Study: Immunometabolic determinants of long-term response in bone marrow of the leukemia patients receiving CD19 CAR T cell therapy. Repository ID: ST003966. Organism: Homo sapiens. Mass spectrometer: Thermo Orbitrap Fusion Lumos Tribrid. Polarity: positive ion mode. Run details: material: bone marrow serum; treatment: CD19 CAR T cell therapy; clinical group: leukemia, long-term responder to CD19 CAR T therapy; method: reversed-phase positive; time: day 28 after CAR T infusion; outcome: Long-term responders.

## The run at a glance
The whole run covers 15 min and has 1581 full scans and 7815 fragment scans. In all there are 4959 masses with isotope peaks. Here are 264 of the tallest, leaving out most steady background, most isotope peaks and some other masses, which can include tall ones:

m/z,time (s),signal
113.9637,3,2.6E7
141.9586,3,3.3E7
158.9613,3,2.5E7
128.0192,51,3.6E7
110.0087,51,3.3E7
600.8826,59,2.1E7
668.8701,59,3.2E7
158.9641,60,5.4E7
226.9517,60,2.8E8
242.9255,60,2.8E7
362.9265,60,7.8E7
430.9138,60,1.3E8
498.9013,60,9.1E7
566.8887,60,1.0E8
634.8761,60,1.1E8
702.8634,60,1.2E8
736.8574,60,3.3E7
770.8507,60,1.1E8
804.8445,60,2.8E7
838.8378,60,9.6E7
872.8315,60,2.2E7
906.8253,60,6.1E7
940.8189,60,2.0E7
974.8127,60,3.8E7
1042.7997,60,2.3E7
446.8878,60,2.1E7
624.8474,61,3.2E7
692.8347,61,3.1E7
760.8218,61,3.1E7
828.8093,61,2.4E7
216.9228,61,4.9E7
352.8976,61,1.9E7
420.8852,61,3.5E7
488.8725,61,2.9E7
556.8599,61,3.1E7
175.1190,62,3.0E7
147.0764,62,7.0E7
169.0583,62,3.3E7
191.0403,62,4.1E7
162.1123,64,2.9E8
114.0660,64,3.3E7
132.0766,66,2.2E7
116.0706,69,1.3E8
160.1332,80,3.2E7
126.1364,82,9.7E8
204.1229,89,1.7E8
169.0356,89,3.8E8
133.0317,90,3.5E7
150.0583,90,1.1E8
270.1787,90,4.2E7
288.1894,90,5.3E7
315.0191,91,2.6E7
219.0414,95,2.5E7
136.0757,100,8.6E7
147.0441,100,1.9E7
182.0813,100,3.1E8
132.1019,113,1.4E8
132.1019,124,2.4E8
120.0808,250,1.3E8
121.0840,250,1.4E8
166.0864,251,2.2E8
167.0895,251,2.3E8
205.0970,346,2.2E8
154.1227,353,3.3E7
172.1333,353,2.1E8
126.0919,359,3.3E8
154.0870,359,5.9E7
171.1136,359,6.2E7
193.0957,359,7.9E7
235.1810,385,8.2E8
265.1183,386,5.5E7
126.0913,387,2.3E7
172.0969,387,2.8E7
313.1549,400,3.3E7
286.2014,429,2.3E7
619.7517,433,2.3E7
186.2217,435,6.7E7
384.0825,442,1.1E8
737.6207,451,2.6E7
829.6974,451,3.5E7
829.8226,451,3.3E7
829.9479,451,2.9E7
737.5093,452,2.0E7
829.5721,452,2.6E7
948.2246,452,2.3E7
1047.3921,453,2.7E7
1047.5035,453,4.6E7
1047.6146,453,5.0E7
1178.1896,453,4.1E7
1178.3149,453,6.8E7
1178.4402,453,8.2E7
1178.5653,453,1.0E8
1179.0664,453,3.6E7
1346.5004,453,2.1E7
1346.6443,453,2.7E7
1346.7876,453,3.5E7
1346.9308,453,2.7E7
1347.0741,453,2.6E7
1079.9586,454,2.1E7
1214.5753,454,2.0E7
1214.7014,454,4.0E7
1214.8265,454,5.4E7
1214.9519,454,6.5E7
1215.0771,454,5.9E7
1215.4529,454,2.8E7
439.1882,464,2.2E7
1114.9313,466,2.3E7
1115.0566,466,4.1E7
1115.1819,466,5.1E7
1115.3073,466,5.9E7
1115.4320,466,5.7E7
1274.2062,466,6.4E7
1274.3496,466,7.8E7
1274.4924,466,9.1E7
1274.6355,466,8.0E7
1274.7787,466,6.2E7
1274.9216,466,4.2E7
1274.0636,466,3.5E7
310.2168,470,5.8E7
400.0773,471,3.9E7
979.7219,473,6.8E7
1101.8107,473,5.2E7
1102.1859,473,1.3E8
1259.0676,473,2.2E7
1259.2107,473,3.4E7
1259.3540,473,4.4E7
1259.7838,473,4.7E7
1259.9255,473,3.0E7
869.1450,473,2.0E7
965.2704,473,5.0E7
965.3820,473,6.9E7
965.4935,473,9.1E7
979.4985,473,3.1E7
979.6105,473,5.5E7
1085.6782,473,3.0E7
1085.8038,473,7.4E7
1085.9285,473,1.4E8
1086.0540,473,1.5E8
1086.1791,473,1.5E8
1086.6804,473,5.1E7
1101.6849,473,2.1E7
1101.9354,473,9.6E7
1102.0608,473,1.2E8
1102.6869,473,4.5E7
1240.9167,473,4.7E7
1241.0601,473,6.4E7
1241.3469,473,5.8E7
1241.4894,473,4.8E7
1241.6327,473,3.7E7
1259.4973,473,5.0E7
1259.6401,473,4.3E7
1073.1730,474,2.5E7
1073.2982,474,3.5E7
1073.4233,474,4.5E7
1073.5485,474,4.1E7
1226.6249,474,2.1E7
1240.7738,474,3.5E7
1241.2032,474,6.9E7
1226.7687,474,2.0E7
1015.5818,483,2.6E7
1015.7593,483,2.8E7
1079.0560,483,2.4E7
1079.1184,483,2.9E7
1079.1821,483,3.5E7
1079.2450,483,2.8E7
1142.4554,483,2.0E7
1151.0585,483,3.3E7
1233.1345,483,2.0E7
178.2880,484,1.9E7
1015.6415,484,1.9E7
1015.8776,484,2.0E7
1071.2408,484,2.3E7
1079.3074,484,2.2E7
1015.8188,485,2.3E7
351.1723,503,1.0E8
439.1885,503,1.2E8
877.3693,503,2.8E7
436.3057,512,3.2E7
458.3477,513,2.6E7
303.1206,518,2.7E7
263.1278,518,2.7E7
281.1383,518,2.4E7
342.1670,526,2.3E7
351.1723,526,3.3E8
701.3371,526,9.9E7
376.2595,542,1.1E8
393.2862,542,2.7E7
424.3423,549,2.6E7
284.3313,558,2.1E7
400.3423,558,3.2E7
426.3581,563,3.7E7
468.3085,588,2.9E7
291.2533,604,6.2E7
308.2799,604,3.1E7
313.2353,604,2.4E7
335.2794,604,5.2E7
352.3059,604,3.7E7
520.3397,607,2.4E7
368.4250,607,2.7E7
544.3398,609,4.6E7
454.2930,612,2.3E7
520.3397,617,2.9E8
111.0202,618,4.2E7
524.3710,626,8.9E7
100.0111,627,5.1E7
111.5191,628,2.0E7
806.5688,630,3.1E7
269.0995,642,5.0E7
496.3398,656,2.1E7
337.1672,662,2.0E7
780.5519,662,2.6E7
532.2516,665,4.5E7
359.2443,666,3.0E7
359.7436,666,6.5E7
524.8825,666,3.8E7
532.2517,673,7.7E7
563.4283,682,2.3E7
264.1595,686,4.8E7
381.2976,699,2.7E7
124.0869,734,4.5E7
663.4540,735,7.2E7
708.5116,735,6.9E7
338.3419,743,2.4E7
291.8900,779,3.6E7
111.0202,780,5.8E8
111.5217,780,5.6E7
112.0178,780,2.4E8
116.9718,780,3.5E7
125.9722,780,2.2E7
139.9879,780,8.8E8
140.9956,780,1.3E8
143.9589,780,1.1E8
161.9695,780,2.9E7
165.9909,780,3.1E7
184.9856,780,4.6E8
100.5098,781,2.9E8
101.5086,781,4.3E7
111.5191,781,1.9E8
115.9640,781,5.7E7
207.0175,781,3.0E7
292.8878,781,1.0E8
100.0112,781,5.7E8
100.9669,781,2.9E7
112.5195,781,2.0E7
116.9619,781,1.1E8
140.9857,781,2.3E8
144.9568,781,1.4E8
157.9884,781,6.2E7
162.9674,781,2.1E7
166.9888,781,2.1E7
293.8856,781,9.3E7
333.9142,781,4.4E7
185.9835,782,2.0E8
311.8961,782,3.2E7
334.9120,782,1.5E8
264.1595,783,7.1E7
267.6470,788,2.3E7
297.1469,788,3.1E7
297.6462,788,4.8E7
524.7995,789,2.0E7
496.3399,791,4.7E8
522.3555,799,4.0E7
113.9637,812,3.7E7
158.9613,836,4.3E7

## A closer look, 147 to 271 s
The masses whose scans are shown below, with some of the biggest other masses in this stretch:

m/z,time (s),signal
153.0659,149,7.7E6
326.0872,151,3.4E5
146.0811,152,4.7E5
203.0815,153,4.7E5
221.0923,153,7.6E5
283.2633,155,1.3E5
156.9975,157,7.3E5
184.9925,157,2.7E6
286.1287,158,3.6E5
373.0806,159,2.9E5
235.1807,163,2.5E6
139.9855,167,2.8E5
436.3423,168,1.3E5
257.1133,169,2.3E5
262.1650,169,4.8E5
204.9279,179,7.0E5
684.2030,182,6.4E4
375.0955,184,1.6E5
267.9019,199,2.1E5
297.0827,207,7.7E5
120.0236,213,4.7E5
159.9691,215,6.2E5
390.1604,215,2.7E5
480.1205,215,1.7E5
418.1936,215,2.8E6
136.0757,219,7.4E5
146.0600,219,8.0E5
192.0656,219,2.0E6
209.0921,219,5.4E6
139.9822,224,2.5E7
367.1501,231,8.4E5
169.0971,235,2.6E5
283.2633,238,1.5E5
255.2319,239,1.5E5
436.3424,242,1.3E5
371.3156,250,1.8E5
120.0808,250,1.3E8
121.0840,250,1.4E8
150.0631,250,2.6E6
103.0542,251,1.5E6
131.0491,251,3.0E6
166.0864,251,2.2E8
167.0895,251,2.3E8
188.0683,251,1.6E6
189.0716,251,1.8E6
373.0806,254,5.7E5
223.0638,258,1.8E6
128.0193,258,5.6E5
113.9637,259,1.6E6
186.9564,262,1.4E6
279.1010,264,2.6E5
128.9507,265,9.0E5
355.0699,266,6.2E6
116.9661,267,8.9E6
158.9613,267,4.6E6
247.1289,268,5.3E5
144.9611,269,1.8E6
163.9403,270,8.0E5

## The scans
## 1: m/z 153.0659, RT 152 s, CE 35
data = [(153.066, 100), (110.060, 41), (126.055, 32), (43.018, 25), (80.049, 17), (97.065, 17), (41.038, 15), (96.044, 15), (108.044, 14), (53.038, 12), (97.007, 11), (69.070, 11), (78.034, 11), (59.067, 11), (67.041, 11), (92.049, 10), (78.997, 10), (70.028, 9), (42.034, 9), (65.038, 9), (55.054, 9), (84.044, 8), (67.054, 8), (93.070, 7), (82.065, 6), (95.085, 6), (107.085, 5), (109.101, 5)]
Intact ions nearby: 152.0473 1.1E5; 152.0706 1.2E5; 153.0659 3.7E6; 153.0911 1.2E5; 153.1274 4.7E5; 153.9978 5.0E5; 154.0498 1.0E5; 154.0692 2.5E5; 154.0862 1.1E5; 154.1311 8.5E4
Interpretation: Assigned ions: 126.055 C6H8NO2+, 110.060 C6H8NO+, 80.049 C5H6N+, 43.018 C2H3O+. [M+H]+ of C7H8N2O2: N1-Methyl-2-pyridone-5-carboxamide, Cn1cc(C(N)=O)ccc1=O. Likely class: Pyridines and derivatives.
Possible structures for C7H8N2O2 [M+H]+ (probability):
  N1-Methyl-2-pyridone-5-carboxamide, Cn1cc(C(N)=O)ccc1=O 0.95
  none of these 0.05

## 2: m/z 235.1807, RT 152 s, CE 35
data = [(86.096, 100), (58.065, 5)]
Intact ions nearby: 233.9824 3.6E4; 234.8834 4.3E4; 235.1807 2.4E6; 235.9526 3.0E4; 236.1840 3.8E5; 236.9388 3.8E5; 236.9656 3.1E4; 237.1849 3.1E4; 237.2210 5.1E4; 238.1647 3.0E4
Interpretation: Peaks explained: 86.096 C5H12N+, 58.065 C3H8N+. C14H23N2O+; most likely C14H22N2O as [M+H]+. No structure assigned.

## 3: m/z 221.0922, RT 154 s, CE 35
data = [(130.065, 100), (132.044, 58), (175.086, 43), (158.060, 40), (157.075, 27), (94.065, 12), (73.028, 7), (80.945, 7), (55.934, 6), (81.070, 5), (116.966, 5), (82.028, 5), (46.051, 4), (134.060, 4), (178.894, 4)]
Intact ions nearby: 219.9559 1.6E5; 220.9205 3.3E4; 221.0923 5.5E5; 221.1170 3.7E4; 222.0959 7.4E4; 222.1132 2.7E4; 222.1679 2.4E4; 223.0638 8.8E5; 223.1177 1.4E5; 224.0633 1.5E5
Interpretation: Neutral losses: CH2O2 to 175.086, CH2O2 + H2O to 157.075. Assigned ions: 175.086 C10H11N2O+, 158.060 C10H8NO+, 132.044 C8H6NO+, 130.065 C9H8N+. Tentatively Oxindolylalanine, NC(CC1C(=O)Nc2ccccc21)C(=O)O (C11H12N2O3, [M+H]+).
Possible structures for C11H12N2O3 [M+H]+ (probability):
  Oxindolylalanine, NC(CC1C(=O)Nc2ccccc21)C(=O)O 0.55
  O=C(O)C1CC2c3ccccc3NOC2N1 0.06
  O=C(O)C1CC2(O)c3ccccc3NC2N1 0.05
  none of these 0.34

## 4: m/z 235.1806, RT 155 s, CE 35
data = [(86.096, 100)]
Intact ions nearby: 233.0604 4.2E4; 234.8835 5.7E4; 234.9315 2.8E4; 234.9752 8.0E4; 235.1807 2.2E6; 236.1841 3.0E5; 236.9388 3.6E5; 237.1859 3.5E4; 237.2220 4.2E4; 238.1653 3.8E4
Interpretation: C14H23N2O+; most likely C14H22N2O as [M+H]+. No structure assigned.

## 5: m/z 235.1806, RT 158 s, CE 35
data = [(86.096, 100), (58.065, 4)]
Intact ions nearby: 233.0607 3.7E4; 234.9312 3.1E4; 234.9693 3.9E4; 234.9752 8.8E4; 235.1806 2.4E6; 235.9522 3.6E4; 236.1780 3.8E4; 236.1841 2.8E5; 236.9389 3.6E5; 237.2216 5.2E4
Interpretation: C14H23N2O+; most likely C14H22N2O as [M+H]+. No structure assigned.

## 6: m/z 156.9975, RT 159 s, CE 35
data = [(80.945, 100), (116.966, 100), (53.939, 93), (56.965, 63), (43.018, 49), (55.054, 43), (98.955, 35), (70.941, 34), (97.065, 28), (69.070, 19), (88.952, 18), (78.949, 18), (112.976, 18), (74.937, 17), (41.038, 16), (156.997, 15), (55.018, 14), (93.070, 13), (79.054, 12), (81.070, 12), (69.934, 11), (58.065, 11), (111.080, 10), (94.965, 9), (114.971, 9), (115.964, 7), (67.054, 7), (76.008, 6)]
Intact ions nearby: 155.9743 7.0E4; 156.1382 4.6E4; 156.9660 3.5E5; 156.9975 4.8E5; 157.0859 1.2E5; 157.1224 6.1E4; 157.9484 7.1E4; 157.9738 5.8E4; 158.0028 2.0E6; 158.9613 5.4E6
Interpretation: Reads as inorganic or metal-containing ion. The spectrum may be mixed.

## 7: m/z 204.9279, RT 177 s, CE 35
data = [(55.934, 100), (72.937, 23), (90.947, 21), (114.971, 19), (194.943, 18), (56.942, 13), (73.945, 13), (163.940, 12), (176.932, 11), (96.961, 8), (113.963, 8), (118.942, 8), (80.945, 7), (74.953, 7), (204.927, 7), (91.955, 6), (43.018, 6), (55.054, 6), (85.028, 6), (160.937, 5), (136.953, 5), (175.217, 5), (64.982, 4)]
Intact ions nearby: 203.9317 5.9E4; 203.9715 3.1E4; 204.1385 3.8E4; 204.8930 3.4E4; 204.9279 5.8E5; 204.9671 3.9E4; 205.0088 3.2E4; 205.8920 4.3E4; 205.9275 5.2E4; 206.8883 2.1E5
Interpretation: Reads as inorganic or metal-containing ion.

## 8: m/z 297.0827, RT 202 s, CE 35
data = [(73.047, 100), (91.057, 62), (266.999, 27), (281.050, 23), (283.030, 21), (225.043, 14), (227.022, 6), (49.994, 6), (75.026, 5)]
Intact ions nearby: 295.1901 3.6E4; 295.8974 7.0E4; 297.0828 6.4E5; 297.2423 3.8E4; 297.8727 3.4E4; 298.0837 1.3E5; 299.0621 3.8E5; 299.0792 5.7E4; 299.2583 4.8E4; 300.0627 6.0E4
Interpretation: Likely iron adduct ion: FeC10H25O4S+.

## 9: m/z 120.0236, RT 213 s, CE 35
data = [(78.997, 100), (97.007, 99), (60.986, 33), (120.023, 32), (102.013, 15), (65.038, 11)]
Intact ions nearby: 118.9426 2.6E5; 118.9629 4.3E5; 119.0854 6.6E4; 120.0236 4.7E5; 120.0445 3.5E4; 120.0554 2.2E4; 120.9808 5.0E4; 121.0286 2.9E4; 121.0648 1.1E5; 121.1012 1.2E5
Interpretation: Neutral losses: H2O to 102.013. No formula scored well. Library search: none.

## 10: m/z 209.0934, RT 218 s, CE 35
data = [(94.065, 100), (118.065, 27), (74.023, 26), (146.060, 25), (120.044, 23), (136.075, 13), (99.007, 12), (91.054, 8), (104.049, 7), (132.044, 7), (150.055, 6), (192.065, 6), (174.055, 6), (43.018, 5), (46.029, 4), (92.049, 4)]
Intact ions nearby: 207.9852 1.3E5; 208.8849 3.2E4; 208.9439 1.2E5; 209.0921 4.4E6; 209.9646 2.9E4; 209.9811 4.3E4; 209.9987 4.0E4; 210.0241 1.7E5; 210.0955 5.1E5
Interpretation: Low-mass fragments fit 136.075 C8H10NO+, 118.065 C8H8N+, 99.007 C4H3O3+, 94.065 C6H8N+, 74.023 C2H4NO2+. No formula scored well. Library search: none.

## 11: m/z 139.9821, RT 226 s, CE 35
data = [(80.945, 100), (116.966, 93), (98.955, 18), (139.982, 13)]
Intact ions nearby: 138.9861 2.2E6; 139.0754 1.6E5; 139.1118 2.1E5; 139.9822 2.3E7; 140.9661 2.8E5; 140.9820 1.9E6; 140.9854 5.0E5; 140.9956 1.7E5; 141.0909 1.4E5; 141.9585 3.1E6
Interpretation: Reads as inorganic or metal-containing ion.

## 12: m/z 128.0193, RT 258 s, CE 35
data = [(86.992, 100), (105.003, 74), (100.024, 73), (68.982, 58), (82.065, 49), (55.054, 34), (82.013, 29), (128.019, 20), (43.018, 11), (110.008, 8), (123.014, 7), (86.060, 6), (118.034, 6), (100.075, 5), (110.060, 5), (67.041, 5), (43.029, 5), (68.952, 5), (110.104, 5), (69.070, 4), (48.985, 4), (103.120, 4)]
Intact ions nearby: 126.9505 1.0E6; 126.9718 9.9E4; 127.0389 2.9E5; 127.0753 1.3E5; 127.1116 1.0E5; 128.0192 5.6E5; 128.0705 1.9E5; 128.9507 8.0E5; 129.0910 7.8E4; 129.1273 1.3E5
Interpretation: Neutral losses: CO to 100.024, CH2O2 to 82.013. No formula scored well. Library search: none.

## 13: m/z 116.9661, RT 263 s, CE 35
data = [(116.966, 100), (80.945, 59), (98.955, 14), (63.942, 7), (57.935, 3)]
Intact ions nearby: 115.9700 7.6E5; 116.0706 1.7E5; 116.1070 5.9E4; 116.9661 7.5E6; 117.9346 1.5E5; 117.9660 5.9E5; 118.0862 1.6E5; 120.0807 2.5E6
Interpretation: Reads as inorganic or metal-containing ion.

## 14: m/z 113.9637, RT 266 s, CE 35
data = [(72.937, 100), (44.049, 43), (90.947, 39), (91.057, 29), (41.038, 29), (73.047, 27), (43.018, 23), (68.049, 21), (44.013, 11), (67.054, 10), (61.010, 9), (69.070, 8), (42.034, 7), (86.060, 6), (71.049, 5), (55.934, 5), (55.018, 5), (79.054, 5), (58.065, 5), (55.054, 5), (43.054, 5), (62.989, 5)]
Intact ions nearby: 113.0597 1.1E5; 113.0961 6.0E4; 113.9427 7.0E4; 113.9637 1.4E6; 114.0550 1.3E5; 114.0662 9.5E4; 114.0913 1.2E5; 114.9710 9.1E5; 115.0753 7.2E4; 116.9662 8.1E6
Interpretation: No formula scored well. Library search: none.

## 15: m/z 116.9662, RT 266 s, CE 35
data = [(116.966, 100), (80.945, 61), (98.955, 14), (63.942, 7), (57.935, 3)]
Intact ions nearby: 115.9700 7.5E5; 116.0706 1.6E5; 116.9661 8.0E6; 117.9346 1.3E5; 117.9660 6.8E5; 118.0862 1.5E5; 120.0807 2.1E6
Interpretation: Reads as inorganic or metal-containing ion.

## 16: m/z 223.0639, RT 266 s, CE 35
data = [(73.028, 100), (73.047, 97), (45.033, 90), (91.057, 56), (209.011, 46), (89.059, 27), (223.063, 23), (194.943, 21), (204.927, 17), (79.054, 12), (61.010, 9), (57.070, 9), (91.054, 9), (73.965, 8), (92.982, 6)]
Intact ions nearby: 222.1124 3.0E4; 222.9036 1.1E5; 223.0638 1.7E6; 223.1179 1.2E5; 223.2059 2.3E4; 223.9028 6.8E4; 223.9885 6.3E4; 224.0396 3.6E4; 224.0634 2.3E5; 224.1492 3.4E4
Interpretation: Low-mass fragments fit 89.059 C4H9O2+, 79.054 C6H7+, 73.028 C3H5O2+, 57.070 C4H9+, 45.033 C2H5O+. No formula scored well. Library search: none.

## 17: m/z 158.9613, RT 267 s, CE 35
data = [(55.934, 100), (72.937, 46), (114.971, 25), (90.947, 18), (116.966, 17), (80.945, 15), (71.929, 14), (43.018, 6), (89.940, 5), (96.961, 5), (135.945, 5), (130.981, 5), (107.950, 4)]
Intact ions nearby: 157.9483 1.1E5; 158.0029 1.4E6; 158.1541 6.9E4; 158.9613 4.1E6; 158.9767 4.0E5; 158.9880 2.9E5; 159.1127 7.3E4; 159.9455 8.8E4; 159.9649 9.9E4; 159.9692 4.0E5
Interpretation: Reads as salt cluster ion.

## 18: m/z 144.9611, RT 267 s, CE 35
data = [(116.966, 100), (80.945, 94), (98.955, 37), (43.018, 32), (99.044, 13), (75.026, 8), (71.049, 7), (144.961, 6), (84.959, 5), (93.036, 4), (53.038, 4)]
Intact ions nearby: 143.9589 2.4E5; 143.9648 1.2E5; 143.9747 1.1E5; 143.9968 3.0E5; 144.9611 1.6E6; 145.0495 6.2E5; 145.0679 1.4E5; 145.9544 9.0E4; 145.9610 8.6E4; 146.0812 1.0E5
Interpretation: Neutral losses: CO to 116.966, CH2O2 to 98.955, CH2O2 + H2O to 80.945. No formula scored well. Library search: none.

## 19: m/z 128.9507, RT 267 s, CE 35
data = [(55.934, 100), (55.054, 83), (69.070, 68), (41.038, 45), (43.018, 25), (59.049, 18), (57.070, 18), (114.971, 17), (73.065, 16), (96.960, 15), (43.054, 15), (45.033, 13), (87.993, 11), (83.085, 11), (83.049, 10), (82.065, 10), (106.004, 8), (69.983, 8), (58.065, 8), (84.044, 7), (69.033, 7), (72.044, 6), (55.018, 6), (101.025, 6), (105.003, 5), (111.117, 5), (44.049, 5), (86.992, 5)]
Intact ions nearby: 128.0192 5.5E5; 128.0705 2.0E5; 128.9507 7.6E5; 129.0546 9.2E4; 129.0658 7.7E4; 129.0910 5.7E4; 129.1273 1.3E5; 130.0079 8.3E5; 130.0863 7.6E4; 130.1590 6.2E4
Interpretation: Tentative composition C2H3Cl2O2+. The call may need more than this one scan. Much of the strong signal is not assigned to this ion.

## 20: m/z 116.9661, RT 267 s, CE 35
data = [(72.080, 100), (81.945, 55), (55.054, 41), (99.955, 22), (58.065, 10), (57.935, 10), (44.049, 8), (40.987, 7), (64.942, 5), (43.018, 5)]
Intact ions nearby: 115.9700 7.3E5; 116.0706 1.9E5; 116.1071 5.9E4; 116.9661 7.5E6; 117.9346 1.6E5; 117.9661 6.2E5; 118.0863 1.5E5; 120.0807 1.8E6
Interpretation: No formula scored well. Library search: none.

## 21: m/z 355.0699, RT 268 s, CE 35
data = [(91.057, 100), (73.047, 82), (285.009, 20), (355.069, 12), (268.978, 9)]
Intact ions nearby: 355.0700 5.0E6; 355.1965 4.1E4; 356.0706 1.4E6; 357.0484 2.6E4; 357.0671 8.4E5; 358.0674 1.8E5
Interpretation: Reads as siloxane background ion.

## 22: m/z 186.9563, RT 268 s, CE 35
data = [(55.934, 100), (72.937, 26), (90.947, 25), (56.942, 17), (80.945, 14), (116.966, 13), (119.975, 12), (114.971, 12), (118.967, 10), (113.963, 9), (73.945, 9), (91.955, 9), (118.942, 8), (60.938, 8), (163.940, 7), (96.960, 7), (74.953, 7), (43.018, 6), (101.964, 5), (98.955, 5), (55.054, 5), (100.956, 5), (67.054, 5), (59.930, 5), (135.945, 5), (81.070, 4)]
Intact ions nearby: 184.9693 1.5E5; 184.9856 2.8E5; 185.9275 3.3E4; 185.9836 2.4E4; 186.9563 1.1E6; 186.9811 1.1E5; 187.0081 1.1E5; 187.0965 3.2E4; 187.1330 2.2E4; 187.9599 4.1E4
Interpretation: Reads as inorganic or metal-containing ion.

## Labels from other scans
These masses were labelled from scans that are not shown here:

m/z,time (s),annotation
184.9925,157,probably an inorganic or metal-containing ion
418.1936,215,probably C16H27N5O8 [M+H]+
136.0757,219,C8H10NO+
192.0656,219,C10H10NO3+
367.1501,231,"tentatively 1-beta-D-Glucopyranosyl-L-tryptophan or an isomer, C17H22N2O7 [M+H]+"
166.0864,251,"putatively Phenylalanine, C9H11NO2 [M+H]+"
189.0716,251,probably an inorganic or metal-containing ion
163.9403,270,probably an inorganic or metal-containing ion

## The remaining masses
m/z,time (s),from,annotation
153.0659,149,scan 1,"N1-Methyl-2-pyridone-5-carboxamide, C7H8N2O2 [M+H]+"
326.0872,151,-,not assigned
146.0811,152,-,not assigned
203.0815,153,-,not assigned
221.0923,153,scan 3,"tentatively Oxindolylalanine, C11H12N2O3 [M+H]+"
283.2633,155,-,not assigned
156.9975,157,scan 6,probably an inorganic or metal-containing ion
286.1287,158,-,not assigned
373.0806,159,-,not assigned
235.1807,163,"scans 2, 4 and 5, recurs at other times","probably C14H22N2O [M+H]+ (perhaps background, or a peak's tail)"
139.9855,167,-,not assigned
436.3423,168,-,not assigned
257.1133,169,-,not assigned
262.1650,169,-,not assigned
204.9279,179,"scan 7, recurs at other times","probably an inorganic or metal-containing ion (perhaps background, or a peak's tail)"
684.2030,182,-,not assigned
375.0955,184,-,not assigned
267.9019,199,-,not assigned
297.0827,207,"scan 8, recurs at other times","probably an iron adduct ion (perhaps background, or a peak's tail)"
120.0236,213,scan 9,not assigned
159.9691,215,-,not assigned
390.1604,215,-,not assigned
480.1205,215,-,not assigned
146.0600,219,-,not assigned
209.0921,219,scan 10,not assigned
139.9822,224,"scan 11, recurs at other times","probably an inorganic or metal-containing ion (perhaps background, or a peak's tail)"
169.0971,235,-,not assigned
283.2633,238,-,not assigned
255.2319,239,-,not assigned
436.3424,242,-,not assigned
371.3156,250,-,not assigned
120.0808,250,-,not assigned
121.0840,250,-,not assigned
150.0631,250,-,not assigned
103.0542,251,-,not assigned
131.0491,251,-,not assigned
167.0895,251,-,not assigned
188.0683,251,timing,probably [M+Na]+ of the molecule that gives 166.0864 (putatively Phenylalanine)
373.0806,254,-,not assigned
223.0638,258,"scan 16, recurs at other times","not assigned (perhaps background, or a peak's tail)"
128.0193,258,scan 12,not assigned
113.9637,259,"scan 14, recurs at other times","not assigned (perhaps background, or a peak's tail)"
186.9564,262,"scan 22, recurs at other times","probably an inorganic or metal-containing ion (perhaps background, or a peak's tail)"
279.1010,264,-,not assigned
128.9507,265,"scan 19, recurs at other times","tentatively C2H3Cl2O2+ (the spectrum may be mixed) (perhaps background, or a peak's tail)"
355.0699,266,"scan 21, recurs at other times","probably a siloxane background ion (perhaps background, or a peak's tail)"
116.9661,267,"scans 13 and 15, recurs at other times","probably an inorganic or metal-containing ion (perhaps background, or a peak's tail)"
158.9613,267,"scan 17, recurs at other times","probably a salt cluster ion (perhaps background, or a peak's tail)"
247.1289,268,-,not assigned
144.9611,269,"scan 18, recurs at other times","not assigned (perhaps background, or a peak's tail)"

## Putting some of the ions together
- At 251 s, 2 masses probably come from one molecule, putatively Phenylalanine (C9H11NO2): 166.0864 [M+H]+ and 188.0683 [M+Na]+.